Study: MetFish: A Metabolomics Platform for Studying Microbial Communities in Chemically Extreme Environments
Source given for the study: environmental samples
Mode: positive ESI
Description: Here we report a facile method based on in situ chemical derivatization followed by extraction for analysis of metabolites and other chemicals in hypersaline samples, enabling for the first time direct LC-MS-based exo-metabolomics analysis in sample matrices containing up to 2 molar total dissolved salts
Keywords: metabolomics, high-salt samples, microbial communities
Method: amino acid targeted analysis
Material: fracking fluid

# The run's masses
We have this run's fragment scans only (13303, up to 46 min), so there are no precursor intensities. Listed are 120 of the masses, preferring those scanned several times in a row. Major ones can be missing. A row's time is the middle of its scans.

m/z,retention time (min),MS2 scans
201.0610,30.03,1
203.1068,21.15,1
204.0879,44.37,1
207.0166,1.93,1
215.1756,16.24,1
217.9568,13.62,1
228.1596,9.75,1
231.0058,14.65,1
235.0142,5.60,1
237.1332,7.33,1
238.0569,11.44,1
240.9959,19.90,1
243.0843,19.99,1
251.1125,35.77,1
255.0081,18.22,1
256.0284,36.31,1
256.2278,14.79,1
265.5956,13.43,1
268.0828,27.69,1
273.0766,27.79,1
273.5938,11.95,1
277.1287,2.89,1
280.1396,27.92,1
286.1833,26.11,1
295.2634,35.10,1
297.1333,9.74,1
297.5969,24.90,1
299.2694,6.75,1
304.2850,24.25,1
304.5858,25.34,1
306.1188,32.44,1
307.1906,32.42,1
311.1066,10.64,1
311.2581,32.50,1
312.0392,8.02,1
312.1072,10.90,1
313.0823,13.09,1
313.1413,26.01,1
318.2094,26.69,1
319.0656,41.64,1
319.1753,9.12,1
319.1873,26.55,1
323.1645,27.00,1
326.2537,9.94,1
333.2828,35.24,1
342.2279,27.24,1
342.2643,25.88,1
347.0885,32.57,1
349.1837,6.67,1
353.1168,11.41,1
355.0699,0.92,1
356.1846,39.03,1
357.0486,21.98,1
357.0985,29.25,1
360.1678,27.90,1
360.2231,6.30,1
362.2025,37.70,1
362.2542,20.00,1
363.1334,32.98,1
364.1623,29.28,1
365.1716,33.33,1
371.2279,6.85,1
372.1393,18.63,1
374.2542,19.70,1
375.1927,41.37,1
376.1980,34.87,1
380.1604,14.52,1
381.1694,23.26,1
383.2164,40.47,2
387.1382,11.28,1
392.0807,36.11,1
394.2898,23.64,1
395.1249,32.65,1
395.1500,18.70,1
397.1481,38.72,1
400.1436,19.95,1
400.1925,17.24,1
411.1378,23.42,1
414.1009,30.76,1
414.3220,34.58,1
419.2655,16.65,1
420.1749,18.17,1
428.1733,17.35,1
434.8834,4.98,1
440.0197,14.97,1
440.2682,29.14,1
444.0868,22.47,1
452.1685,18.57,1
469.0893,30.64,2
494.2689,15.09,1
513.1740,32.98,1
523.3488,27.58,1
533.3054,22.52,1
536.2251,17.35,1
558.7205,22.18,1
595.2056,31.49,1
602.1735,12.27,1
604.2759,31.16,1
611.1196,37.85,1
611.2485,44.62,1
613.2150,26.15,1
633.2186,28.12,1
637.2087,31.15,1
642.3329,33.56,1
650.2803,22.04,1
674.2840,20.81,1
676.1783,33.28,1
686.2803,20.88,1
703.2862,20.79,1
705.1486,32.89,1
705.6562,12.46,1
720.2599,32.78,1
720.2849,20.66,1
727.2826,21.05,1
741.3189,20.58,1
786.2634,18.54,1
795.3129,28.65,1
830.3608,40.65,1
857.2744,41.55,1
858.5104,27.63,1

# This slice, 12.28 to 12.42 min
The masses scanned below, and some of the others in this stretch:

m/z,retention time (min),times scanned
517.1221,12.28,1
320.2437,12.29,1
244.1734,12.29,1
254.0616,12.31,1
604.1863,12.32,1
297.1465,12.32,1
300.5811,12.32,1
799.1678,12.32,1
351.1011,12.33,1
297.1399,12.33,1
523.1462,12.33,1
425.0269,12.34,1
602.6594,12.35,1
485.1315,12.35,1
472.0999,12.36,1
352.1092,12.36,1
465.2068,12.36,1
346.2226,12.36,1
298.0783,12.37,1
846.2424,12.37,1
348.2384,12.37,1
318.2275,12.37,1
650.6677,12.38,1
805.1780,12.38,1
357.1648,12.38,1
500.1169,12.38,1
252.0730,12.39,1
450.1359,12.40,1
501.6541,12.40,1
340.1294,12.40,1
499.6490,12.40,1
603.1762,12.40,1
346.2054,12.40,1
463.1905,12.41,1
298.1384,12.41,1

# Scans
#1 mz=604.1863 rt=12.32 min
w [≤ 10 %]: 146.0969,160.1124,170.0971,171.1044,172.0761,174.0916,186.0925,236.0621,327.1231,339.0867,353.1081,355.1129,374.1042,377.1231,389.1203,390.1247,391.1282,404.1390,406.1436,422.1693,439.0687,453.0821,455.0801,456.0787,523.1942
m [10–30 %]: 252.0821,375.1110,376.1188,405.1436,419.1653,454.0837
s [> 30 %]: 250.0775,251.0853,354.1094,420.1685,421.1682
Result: By mass alone: 160.1124 C11H14N+.

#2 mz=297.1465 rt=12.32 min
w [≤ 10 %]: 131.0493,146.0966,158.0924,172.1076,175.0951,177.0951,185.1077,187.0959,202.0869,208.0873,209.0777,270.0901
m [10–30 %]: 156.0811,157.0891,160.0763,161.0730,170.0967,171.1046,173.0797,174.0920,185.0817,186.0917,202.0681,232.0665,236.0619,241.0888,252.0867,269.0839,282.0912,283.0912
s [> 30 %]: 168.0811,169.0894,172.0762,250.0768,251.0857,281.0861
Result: By mass alone: 146.0966 C10H12N+.

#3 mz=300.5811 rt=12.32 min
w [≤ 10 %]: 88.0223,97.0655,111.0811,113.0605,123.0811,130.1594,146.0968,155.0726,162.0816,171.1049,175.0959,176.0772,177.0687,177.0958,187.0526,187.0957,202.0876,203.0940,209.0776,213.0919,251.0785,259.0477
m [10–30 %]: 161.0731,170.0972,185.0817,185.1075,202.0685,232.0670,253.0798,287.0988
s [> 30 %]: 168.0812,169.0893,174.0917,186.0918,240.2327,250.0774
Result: By mass alone: 97.0655 C6H9O+.

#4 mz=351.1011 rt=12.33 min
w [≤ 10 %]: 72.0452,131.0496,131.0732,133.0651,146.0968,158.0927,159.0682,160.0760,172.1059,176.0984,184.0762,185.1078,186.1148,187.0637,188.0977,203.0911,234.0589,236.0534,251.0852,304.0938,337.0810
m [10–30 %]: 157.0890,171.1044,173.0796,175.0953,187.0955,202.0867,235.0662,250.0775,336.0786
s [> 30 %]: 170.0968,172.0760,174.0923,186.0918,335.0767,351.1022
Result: Ion formula probably C16H19N2O5S+. Confidence 0.57.
Candidates for C16H18N2O5S [M+H]+, with the chance of each: CCc1ccc2c(c1)c1c(n2C)C(O)=C(C(=O)OC)N(C)S1(=O)=O 11%; none of these 89%
Assigned peaks: 72.0452 C3H6NO+; 131.0496 C9H7O+; 146.0968 C10H12N+; 157.0890 C11H11N+•; 160.0760 C10H10NO+; 172.0760 C11H10NO+; 186.0918 C12H12NO+; 202.0867 C12H12NO2+; 234.0589 C12H12NO2S+; 236.0534 C15H10NS+; 250.0775 C12H14N2O2S+•; 251.0852 C12H15N2O2S+; 351.1022 precursor

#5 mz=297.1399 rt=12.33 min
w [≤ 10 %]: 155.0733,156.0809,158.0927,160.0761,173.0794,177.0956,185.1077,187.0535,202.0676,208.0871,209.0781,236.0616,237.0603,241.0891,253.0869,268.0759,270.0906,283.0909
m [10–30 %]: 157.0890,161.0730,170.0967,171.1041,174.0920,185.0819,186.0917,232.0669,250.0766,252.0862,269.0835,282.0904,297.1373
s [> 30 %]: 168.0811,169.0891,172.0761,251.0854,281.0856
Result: Ion formula probably C18H18FN2O+. Confidence 0.54.
Candidates for C18H17FN2O [M+H]+, with the chance of each: [1-[3-(2-fluorophenoxy)phenyl]-2H-pyridin-5-yl]methanamine, NCC1=CN(c2cccc(Oc3ccccc3F)c2)CC=C1 9%; [1-[4-(2-fluorophenoxy)phenyl]-2H-pyridin-5-yl]methanamine, NCC1=CN(c2ccc(Oc3ccccc3F)cc2)CC=C1 7%; Fc1ccc(Oc2ccc3c4c([nH]c3c2)CCNCC4)cc1 3%; none of these 81%
Assigned peaks: 156.0809 C11H10N+; 157.0890 C11H11N+•; 160.0761 C10H10NO+; 168.0811 C12H10N+; 169.0891 C12H11N+•; 172.0761 C11H10NO+; 185.1077 C12H13N2+; 186.0917 C12H12NO+; 202.0676 C12H9FNO+ loss of C6H9N; 209.0781 C15H10F+ loss of C3H8N2O

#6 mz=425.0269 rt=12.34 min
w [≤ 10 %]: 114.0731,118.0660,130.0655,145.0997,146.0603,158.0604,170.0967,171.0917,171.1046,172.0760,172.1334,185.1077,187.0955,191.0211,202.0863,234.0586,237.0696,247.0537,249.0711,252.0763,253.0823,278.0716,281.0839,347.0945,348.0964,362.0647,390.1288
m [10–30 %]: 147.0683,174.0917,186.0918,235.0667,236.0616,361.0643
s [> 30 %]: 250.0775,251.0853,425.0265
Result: By mass alone: 130.0655 C9H8N+.

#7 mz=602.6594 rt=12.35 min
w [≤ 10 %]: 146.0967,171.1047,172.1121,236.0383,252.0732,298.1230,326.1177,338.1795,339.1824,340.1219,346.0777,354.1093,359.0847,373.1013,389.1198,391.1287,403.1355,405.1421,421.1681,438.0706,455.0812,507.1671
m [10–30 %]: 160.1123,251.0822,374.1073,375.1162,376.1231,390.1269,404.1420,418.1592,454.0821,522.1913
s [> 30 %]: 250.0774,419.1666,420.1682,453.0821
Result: By mass alone: 160.1123 C11H14N+, 146.0967 C10H12N+.

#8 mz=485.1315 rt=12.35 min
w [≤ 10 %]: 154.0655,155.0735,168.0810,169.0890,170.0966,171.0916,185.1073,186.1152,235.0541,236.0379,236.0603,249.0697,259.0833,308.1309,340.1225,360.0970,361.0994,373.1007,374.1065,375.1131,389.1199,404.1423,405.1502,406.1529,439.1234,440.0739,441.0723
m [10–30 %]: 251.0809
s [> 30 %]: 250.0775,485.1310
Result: C23H25N4O4S2+; most likely C23H24N4O4S2 as [M+H]+. No structure assigned. Confidence 0.98.
Assigned peaks: 235.0541 C11H11N2O2S+; 249.0697 C12H13N2O2S+; 250.0775 C12H14N2O2S+•; 440.0739 C21H18N3O4S2+ loss of C2H7N; 485.1310 precursor

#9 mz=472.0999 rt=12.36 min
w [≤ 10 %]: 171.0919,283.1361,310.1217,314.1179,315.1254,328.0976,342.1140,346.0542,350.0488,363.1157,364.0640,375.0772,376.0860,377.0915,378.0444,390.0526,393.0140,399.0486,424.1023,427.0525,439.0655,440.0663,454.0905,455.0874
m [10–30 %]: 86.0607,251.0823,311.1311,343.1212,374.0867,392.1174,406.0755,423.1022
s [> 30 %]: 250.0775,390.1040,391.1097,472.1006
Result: Reads as metal adduct ion. Confidence 0.51.

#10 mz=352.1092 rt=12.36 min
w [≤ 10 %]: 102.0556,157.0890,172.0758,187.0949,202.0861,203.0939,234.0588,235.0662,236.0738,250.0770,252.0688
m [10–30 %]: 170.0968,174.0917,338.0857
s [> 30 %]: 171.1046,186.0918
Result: Probably not a sample metabolite as such: calcium adduct ion, CaC10H24N4O5S+. Confidence 0.51.

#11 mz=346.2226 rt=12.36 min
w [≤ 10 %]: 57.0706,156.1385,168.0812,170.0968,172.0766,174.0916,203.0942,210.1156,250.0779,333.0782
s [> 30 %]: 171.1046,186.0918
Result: Formula candidates: C17H32NO6+ 0.87.

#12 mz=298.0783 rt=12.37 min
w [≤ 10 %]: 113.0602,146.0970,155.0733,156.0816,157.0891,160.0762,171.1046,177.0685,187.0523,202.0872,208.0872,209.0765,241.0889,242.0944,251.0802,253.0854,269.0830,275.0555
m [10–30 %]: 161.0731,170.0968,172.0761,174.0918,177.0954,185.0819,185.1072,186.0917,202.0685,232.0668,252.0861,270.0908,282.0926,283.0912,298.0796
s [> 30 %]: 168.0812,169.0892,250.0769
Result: Mass differences fit CH4S to 250.0769.

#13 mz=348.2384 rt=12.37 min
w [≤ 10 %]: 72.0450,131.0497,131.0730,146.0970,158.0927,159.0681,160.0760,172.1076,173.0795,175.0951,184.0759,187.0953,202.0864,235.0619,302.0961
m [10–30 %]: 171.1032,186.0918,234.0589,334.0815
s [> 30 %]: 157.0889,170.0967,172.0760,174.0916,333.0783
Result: By mass alone: 146.0970 C10H12N+.

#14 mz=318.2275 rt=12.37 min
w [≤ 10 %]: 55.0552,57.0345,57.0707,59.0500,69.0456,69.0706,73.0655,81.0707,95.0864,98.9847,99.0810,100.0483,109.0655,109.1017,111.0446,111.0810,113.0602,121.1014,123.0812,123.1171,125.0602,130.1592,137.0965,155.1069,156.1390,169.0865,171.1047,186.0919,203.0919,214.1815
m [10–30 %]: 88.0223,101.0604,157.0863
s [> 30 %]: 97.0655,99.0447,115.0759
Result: Ion formula probably C16H32NO5+. Confidence 0.83.
Assigned peaks: 59.0500 C3H7O+; 73.0655 C4H9O+; 95.0864 C7H11+; 97.0655 C6H9O+; 99.0447 C5H7O2+; 99.0810 C6H11O+; 101.0604 C5H9O2+; 109.0655 C7H9O+; 109.1017 C8H13+; 111.0446 C6H7O2+; 111.0810 C7H11O+; 113.0602 C6H9O2+; 115.0759 C6H11O2+; 121.1014 C9H13+; 123.0812 C8H11O+; 125.0602 C7H9O2+; 130.1592 C8H20N+; 137.0965 C9H13O+; 157.0863 C8H13O3+; 169.0865 C9H13O3+

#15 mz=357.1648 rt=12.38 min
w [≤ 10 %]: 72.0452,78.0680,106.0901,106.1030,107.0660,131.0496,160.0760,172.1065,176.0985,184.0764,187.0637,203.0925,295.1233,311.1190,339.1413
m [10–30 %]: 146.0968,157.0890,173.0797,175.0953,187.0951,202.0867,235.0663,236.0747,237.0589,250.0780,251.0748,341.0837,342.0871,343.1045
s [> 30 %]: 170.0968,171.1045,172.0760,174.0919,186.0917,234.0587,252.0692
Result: By mass alone: 146.0968 C10H12N+, 72.0452 C3H6NO+.

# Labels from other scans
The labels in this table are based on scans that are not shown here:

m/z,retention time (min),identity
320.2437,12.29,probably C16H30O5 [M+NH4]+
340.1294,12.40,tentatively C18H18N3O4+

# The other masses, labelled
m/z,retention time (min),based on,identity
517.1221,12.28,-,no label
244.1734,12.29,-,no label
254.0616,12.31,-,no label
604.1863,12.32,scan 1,no label
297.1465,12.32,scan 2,no label
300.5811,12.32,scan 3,no label
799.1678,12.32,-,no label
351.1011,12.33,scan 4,tentatively C16H19N2O5S+
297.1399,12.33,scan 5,tentatively C18H18FN2O+
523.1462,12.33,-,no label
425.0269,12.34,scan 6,no label
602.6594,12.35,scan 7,no label
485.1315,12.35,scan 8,probably C23H24N4O4S2 [M+H]+
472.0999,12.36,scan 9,probably a metal adduct ion
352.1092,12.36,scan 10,probably a calcium adduct ion
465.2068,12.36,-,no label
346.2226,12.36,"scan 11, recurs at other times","no label (perhaps background, or a peak's tail)"
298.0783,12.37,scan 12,no label
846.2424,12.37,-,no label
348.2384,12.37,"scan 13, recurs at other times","no label (perhaps background, or a peak's tail)"
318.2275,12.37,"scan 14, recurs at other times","tentatively C16H32NO5+ (perhaps background, or a peak's tail)"
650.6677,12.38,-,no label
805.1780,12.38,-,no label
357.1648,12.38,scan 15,no label
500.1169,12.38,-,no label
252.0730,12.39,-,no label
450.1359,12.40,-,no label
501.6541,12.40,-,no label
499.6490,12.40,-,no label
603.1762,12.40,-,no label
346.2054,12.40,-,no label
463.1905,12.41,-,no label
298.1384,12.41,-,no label